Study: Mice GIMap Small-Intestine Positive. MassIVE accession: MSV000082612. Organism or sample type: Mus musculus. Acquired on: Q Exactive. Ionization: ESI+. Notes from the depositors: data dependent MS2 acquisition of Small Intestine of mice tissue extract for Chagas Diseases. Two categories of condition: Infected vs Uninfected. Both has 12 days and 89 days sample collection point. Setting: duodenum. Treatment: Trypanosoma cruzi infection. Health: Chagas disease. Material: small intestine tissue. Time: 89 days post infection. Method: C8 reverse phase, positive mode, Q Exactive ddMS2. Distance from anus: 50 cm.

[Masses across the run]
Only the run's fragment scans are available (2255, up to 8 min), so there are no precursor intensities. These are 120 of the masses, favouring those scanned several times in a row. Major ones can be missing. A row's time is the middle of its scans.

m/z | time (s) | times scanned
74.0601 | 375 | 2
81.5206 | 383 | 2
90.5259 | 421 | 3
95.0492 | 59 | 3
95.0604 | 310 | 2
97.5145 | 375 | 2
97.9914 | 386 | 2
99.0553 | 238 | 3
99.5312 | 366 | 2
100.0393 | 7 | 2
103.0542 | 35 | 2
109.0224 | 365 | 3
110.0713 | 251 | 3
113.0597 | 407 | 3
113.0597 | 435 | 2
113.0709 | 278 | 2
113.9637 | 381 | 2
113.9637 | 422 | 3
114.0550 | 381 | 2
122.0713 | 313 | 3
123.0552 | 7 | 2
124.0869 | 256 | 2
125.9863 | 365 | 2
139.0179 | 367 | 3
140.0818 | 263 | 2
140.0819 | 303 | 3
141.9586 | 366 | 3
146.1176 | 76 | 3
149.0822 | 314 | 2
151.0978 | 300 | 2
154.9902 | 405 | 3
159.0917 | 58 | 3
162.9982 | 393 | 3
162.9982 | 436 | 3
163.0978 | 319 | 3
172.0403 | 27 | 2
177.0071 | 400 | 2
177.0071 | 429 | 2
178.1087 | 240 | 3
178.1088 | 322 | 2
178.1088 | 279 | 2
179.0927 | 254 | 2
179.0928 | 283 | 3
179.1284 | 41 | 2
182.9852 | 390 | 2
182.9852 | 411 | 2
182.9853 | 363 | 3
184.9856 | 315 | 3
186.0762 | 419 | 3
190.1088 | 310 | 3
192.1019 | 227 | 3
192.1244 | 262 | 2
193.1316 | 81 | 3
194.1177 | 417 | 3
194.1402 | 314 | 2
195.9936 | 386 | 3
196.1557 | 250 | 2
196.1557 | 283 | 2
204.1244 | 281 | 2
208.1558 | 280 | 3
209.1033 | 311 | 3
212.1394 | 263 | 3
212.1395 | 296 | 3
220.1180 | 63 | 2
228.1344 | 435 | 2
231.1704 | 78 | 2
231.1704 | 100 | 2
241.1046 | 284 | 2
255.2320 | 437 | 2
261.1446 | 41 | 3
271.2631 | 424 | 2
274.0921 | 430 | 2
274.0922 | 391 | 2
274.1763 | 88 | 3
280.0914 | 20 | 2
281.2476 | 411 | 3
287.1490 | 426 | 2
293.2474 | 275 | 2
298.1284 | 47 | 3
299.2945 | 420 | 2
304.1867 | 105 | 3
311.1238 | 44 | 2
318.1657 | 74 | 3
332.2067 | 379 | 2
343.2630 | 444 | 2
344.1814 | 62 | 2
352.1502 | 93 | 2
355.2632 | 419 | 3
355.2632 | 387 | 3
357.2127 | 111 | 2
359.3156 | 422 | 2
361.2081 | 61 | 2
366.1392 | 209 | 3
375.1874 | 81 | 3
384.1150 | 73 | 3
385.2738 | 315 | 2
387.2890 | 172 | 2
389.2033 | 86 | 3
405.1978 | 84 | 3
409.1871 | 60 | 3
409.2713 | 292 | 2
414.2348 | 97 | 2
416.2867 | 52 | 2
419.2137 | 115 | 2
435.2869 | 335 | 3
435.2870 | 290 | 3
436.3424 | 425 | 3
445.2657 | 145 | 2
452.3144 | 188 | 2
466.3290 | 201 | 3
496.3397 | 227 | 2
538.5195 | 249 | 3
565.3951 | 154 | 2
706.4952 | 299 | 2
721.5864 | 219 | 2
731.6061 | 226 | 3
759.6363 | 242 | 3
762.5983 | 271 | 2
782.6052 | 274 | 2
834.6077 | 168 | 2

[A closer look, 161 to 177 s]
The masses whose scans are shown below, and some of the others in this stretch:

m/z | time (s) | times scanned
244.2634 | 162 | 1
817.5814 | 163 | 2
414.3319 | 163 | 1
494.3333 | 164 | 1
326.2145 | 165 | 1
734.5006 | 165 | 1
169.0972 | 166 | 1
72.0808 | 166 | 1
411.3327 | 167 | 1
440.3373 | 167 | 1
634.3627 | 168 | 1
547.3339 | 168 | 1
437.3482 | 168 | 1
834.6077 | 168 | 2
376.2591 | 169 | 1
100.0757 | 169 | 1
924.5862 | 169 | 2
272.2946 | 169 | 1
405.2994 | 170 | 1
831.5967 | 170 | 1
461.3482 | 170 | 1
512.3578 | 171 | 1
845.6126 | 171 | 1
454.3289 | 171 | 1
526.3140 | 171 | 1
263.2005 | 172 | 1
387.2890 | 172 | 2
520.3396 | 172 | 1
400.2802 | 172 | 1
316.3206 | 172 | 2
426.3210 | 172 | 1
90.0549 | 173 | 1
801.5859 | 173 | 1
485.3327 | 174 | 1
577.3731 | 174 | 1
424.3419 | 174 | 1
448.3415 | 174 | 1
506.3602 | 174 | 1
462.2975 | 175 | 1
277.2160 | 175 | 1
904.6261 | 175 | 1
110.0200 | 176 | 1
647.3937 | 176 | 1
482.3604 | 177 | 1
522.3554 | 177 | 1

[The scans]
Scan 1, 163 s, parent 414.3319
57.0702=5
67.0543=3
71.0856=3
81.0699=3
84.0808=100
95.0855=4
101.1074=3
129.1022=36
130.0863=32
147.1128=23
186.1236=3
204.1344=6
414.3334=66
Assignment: C22H44N3O4+; most likely C22H43N3O4 as [M+H]+. No structure assigned. Confidence 0.97. Class: Carboxylic acids and derivatives.
Ranked candidates for C22H43N3O4 [M+H]+:
  CCCCCCCCCCCCCC(=O)NCC(=O)NC(CCCCN)C(=O)O (in silico), p=0.22
  none of these, p=0.78
Fragment ions:
  m/z 414.3334 precursor
  m/z 204.1344 C8H18N3O3+
  m/z 147.1128 C6H15N2O2+
  m/z 130.0863 C6H12NO2+
  m/z 129.1022 C6H13N2O+
  m/z 84.0808 C5H10N+
  m/z 57.0702 C4H9+

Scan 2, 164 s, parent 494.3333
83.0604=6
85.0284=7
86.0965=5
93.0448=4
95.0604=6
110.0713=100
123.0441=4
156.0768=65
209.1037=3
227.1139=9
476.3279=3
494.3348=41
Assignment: [M+H]+ of C25H43N5O5; a weak lead is CCCCCCCCCCCCCC(=O)NCC(=O)NC(C)C(=O)NC(Cc1cnc[nH]1)C(=O)O or something close to it. Confidence 0.63. Class: Polypeptides.
Fragment ions:
  m/z 494.3348 precursor
  m/z 227.1139 C9H15N4O3+
  m/z 156.0768 C6H10N3O2+
  m/z 123.0441 C7H7O2+
  m/z 110.0713 C5H8N3+
  m/z 95.0604 C5H7N2+
  m/z 93.0448 C5H5N2+
  m/z 86.0965 C5H12N+
  m/z 85.0284 C4H5O2+
  m/z 83.0604 C4H7N2+

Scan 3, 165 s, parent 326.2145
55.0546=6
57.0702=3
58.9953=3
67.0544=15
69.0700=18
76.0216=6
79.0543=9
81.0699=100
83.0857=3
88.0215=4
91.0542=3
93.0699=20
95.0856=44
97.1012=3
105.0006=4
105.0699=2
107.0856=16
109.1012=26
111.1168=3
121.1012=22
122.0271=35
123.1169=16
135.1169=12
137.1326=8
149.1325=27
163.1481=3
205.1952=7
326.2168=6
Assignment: [M+H]+ of C18H31NO2S, probably S-farnesylcysteine, CC(C)=CCCC(C)=CCCC(C)=CCSCC(N)C(=O)O. Confidence 0.70. Class: Prenol lipids.
Ranked candidates for C18H31NO2S [M+H]+:
  S-farnesylcysteine, CC(C)=CCCC(C)=CCCC(C)=CCSCC(N)C(=O)O, p=0.70
  CC(C)=CCCC(C)=CCCC(C)=CCNC(CS)C(=O)O, p=0.08
  none of these, p=0.22
Fragment ions:
  m/z 326.2168 precursor
  m/z 205.1952 C15H25+
  m/z 149.1325 C11H17+
  m/z 137.1326 C10H17+
  m/z 135.1169 C10H15+
  m/z 123.1169 C9H15+
  m/z 122.0271 C3H8NO2S+
  m/z 121.1012 C9H13+
  m/z 109.1012 C8H13+
  m/z 107.0856 C8H11+
  m/z 95.0856 C7H11+
  m/z 93.0699 C7H9+
  m/z 81.0699 C6H9+
  m/z 79.0543 C6H7+
  m/z 76.0216 C2H6NS+
  m/z 69.0700 C5H9+
  m/z 67.0544 C5H7+
  m/z 55.0546 C4H7+

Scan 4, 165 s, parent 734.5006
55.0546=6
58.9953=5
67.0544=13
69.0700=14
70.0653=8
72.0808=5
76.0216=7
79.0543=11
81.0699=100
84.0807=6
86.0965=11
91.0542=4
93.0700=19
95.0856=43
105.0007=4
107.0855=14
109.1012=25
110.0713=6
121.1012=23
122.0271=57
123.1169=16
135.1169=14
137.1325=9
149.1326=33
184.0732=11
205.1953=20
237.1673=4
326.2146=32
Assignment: Low-mass fragments fit 149.1326 C11H17+, 137.1325 C10H17+, 135.1169 C10H15+, 123.1169 C9H15+, 121.1012 C9H13+, 110.0713 C5H8N3+, 109.1012 C8H13+, 107.0855 C8H11+, 95.0856 C7H11+, 93.0700 C7H9+, 86.0965 C5H12N+, 84.0807 C5H10N+, 81.0699 C6H9+, 79.0543 C6H7+, 72.0808 C4H10N+, 70.0653 C4H8N+, 69.0700 C5H9+, 67.0544 C5H7+, 55.0546 C4H7+.

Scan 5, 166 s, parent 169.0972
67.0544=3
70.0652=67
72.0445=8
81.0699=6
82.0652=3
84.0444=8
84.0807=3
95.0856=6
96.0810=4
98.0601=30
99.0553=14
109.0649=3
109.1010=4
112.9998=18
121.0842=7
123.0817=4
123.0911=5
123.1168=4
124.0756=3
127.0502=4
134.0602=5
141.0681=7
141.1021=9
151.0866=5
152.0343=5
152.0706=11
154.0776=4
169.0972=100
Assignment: [M+H]+ of C8H12N2O2; best candidate, uncertain: Cyclo(-Ala-Pro), CC1N=C(O)C2CCCN2C1=O. Confidence 0.63.
Ranked candidates for C8H12N2O2 [M+H]+:
  Cyclo(-Ala-Pro), CC1N=C(O)C2CCCN2C1=O, p=0.63
  3-methyl-6-prop-2-enylpiperazine-2,5-dione, C=CCC1NC(=O)C(C)NC1=O, p=0.03
  none of these, p=0.34
Fragment ions:
  m/z 169.0972 precursor
  m/z 152.0706 C8H10NO2+ loss of NH3
  m/z 151.0866 C8H11N2O+ loss of H2O
  m/z 141.1021 C7H13N2O+ loss of CO
  m/z 134.0602 C8H8NO+ loss of H2O + NH3
  m/z 127.0502 C5H7N2O2+ loss of C3H6
  m/z 124.0756 C7H10NO+ loss of CH3NO
  m/z 123.0911 C7H11N2+ loss of CH2O2
  m/z 109.0649 C7H9O+ loss of CH4N2O
  m/z 99.0553 C4H7N2O+ loss of C4H6O
  m/z 98.0601 C5H8NO+ loss of C3H5NO
  m/z 96.0810 C6H10N+ loss of C2H3NO2
  m/z 95.0856 C7H11+ loss of CH2N2O2
  m/z 84.0807 C5H10N+ loss of C3H3NO2
  m/z 84.0444 C4H6NO+ loss of C4H7NO
  m/z 82.0652 C5H8N+ loss of C3H5NO2
  m/z 81.0699 C6H9+ loss of C2H4N2O2
  m/z 72.0445 C3H6NO+ loss of C5H7NO
  m/z 70.0652 C4H8N+ loss of C4H5NO2
  m/z 67.0544 C5H7+

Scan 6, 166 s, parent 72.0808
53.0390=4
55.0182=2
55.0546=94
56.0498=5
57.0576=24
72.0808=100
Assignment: Ion formula C4H10N+; adduct and structure open. Confidence 1.00.
Fragment ions:
  m/z 72.0808 precursor
  m/z 56.0498 C3H6N+ loss of CH4
  m/z 55.0546 C4H7+ loss of NH3

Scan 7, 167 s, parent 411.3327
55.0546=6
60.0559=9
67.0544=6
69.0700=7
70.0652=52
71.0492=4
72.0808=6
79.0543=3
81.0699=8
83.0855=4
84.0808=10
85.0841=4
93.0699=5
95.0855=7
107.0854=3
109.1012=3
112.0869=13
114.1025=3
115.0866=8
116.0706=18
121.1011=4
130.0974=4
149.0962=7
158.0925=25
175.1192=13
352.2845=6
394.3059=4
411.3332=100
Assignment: Tentatively the lipid FA 16:1 amide of arginine (C22H42N4O3, [M+H]+). Confidence 0.78.
Fragment ions:
  m/z 411.3332 precursor
  m/z 394.3059 C22H40N3O3+ loss of NH3
  m/z 352.2845 C21H38NO3+ loss of CH5N3
  m/z 175.1192 C6H15N4O2+
  m/z 158.0925 C6H12N3O2+
  m/z 149.0962 C10H13O+
  m/z 130.0974 C5H12N3O+
  m/z 121.1011 C9H13+
  m/z 116.0706 C5H10NO2+
  m/z 115.0866 C5H11N2O+
  m/z 114.1025 C5H12N3+
  m/z 112.0869 C5H10N3+
  m/z 109.1012 C8H13+
  m/z 107.0854 C8H11+
  m/z 95.0855 C7H11+
  m/z 93.0699 C7H9+
  m/z 84.0808 C5H10N+
  m/z 83.0855 C6H11+
  m/z 81.0699 C6H9+
  m/z 79.0543 C6H7+
  m/z 72.0808 C4H10N+
  m/z 71.0492 C4H7O+
  m/z 70.0652 C4H8N+
  m/z 69.0700 C5H9+
  m/z 67.0544 C5H7+
  m/z 55.0546 C4H7+

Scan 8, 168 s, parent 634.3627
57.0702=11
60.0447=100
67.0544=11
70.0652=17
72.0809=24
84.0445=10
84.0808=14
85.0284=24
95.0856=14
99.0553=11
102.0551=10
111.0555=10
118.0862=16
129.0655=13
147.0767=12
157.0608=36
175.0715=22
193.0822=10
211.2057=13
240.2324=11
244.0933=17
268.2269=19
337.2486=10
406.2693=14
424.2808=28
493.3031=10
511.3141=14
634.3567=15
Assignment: Low-mass fragments fit 157.0608 C6H9N2O3+, 147.0767 C5H11N2O3+, 129.0655 C5H9N2O2+, 118.0862 C5H12NO2+, 111.0555 C5H7N2O+, 102.0551 C4H8NO2+, 99.0553 C4H7N2O+, 95.0856 C7H11+, 85.0284 C4H5O2+, 84.0808 C5H10N+, 84.0445 C4H6NO+, 72.0809 C4H10N+, 70.0652 C4H8N+, 67.0544 C5H7+, 60.0447 C2H6NO+, 57.0702 C4H9+.

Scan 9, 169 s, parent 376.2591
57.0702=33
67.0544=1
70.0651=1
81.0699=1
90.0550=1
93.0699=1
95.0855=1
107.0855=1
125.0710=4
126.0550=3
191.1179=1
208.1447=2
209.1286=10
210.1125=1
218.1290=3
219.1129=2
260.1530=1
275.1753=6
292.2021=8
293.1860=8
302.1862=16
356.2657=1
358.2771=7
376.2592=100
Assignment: [M+H]+ of C21H33N3O3, probably CC(C)(C)C(=O)Nc1cc(NC(=O)C(C)(C)C)cc(NC(=O)C(C)(C)C)c1. Confidence 0.74. Class: Benzene and substituted derivatives.
Ranked candidates for C21H33N3O3 [M+H]+:
  CC(C)(C)C(=O)Nc1cc(NC(=O)C(C)(C)C)cc(NC(=O)C(C)(C)C)c1, p=0.74
  none of these, p=0.26
Fragment ions:
  m/z 376.2592 precursor
  m/z 302.1862 C17H24N3O2+ loss of C4H10O
  m/z 293.1860 C16H25N2O3+ loss of C5H9N
  m/z 292.2021 C16H26N3O2+ loss of C5H8O
  m/z 275.1753 C16H23N2O2+
  m/z 219.1129 C12H15N2O2+
  m/z 218.1290 C12H16N3O+
  m/z 209.1286 C11H17N2O2+
  m/z 208.1447 C11H18N3O+
  m/z 126.0550 C6H8NO2+
  m/z 125.0710 C6H9N2O+
  m/z 57.0702 C4H9+

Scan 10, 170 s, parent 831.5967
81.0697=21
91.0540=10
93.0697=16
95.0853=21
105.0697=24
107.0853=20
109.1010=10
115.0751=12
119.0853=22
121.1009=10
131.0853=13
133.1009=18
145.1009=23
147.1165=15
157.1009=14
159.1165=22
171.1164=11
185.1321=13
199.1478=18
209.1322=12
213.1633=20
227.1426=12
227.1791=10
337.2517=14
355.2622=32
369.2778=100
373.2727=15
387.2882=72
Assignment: Low-mass fragments fit 171.1164 C13H15+, 159.1165 C12H15+, 157.1009 C12H13+, 147.1165 C11H15+, 145.1009 C11H13+, 133.1009 C10H13+, 131.0853 C10H11+, 121.1009 C9H13+, 119.0853 C9H11+, 115.0751 C6H11O2+, 109.1010 C8H13+, 107.0853 C8H11+, 105.0697 C8H9+, 95.0853 C7H11+, 93.0697 C7H9+, 91.0540 C7H7+, 81.0697 C6H9+.

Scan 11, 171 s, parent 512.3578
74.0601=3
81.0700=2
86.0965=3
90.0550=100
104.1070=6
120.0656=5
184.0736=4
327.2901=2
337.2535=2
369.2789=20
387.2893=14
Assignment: Ion formula probably C28H50NO7+. This ion alone may not settle the call. Confidence 0.66.
Fragment ions:
  m/z 387.2893 C25H39O3+
  m/z 369.2789 C25H37O2+
  m/z 120.0656 C4H10NO3+
  m/z 104.1070 C5H14NO+
  m/z 90.0550 C3H8NO2+

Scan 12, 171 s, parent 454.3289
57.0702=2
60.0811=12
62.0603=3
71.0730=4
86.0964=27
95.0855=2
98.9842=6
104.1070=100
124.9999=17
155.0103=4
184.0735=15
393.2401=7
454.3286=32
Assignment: Probably LPC O-14:0, C22H48NO6P, as [M+H]+. Confidence 0.81.
Fragment ions:
  m/z 454.3286 precursor
  m/z 184.0735 C5H15NO4P+
  m/z 124.9999 C2H6O4P+
  m/z 104.1070 C5H14NO+
  m/z 98.9842 H4O4P+
  m/z 86.0964 C5H12N+
  m/z 60.0811 C3H10N+

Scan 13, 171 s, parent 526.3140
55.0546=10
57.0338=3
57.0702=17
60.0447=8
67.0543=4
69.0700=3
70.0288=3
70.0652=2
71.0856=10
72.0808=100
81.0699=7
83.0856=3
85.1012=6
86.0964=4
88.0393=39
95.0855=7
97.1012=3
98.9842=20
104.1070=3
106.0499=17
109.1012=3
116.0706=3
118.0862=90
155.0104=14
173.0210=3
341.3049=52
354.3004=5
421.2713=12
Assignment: Tentatively the lipid LPS 18:0 (C24H48NO9P, [M+H]+). Confidence 0.60.
Fragment ions:
  m/z 421.2713 C21H42O6P+
  m/z 354.3004 C21H40NO3+
  m/z 341.3049 C21H41O3+
  m/z 155.0104 C3H8O5P+
  m/z 118.0862 C5H12NO2+
  m/z 106.0499 C3H8NO3+
  m/z 98.9842 H4O4P+
  m/z 95.0855 C7H11+
  m/z 88.0393 C3H6NO2+
  m/z 85.1012 C6H13+
  m/z 81.0699 C6H9+
  m/z 72.0808 C4H10N+
  m/z 71.0856 C5H11+
  m/z 67.0543 C5H7+
  m/z 60.0447 C2H6NO+
  m/z 57.0702 C4H9+
  m/z 55.0546 C4H7+

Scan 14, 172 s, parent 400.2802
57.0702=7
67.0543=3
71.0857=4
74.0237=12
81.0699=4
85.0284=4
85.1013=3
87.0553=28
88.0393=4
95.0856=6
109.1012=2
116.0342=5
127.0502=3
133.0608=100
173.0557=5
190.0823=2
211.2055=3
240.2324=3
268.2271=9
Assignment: [M+H]+ of C20H37N3O5; a weak lead is CCCCCCCCCCCCCC(=O)NCC(=O)NC(CC(N)=O)C(=O)O or something close to it. Confidence 0.69. Class: Carboxylic acids and derivatives.
Fragment ions:
  m/z 268.2271 C16H30NO2+
  m/z 173.0557 C6H9N2O4+
  m/z 133.0608 C4H9N2O3+
  m/z 116.0342 C4H6NO3+
  m/z 95.0856 C7H11+
  m/z 88.0393 C3H6NO2+
  m/z 87.0553 C3H7N2O+
  m/z 74.0237 C2H4NO2+
  m/z 71.0857 C5H11+
  m/z 57.0702 C4H9+

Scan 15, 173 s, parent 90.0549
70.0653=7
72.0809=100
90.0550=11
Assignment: Ion formula C3H8NO2+; adduct and structure open. May be an in-source fragment. Some main peaks are unassigned, so the spectrum may be mixed.

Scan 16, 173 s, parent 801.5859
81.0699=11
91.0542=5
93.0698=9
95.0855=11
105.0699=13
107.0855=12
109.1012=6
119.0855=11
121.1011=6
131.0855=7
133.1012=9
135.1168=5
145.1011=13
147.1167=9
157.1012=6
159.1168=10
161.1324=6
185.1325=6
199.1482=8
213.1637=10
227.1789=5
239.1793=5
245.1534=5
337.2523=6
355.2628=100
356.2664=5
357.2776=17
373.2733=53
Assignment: Low-mass fragments fit 161.1324 C12H17+, 159.1168 C12H15+, 157.1012 C12H13+, 147.1167 C11H15+, 145.1011 C11H13+, 135.1168 C10H15+, 133.1012 C10H13+, 131.0855 C10H11+, 121.1011 C9H13+, 119.0855 C9H11+, 109.1012 C8H13+, 107.0855 C8H11+, 105.0699 C8H9+, 95.0855 C7H11+, 93.0698 C7H9+, 91.0542 C7H7+, 81.0699 C6H9+.

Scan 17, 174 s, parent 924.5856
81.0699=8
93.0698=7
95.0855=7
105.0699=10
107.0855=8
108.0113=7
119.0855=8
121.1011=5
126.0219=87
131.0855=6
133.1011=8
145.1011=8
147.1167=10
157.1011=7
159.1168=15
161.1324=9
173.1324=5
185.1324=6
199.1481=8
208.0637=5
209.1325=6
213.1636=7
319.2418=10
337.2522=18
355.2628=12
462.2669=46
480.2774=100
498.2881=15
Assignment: Low-mass fragments fit 173.1324 C13H17+, 161.1324 C12H17+, 159.1168 C12H15+, 157.1011 C12H13+, 147.1167 C11H15+, 145.1011 C11H13+, 133.1011 C10H13+, 131.0855 C10H11+, 121.1011 C9H13+, 119.0855 C9H11+, 107.0855 C8H11+, 105.0699 C8H9+, 95.0855 C7H11+, 93.0698 C7H9+, 81.0699 C6H9+.

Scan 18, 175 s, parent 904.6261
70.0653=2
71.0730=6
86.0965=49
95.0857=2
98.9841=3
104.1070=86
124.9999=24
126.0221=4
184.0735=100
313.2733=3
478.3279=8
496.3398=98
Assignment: Low-mass fragments fit 104.1070 C5H14NO+, 86.0965 C5H12N+.

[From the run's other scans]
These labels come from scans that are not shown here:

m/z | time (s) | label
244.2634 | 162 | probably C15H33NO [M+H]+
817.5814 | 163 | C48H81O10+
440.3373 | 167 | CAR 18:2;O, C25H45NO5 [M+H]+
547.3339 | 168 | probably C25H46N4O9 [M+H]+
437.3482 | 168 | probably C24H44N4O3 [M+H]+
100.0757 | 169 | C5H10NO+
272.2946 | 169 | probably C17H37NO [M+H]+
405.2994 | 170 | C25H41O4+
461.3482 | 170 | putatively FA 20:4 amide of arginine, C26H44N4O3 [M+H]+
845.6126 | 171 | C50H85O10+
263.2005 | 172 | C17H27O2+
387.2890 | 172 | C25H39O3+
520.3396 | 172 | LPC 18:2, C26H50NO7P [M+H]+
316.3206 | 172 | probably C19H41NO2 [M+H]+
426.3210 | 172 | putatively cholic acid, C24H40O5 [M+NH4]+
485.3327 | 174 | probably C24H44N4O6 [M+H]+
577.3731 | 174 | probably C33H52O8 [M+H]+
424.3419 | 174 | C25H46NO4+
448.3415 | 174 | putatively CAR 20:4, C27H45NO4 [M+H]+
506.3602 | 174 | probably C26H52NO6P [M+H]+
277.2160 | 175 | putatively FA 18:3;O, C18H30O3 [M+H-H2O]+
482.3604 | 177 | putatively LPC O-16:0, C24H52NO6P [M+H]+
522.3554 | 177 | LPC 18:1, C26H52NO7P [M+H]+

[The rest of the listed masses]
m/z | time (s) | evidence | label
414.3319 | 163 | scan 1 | probably C22H43N3O4 [M+H]+
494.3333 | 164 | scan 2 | tentatively CCCCCCCCCCCCCC(=O)NCC(=O)NC(C)C(=O)NC(Cc1cnc[nH]1)C(=O)O or an isomer, C25H43N5O5 [M+H]+
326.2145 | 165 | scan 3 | likely S-farnesylcysteine, C18H31NO2S [M+H]+
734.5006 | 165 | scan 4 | unknown
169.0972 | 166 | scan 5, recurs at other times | tentatively Cyclo(-Ala-Pro), C8H12N2O2 [M+H]+ (perhaps background, or a peak's tail)
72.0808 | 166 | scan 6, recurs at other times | C4H10N+ (perhaps background, or a peak's tail)
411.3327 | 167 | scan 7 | tentatively FA 16:1 amide of arginine, C22H42N4O3 [M+H]+
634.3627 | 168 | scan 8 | unknown
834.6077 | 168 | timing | probably [2M+NH4]+ of the molecule that gives 426.3210 (putatively cholic acid)
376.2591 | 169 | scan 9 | likely CC(C)(C)C(=O)Nc1cc(NC(=O)C(C)(C)C)cc(NC(=O)C(C)(C)C)c1, C21H33N3O3 [M+H]+, usually a lab contaminant
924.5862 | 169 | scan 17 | unknown
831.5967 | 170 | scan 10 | unknown
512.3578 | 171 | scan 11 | tentatively C28H50NO7+
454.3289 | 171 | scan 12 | likely LPC O-14:0, C22H48NO6P [M+H]+
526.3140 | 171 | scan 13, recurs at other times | tentatively LPS 18:0, C24H48NO9P [M+H]+ (perhaps background, or a peak's tail)
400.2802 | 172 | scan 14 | tentatively CCCCCCCCCCCCCC(=O)NCC(=O)NC(CC(N)=O)C(=O)O or an isomer, C20H37N3O5 [M+H]+
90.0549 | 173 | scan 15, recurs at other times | probably C3H8NO2+ (the spectrum may be mixed) (perhaps background, or a peak's tail)
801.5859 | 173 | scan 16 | unknown
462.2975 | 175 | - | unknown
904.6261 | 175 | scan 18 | unknown
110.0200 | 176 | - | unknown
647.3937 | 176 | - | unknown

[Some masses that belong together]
- At 172 s, 2 masses probably come from one molecule, putatively cholic acid (C24H40O5): 426.3210 [M+NH4]+ and 834.6077 [2M+NH4]+.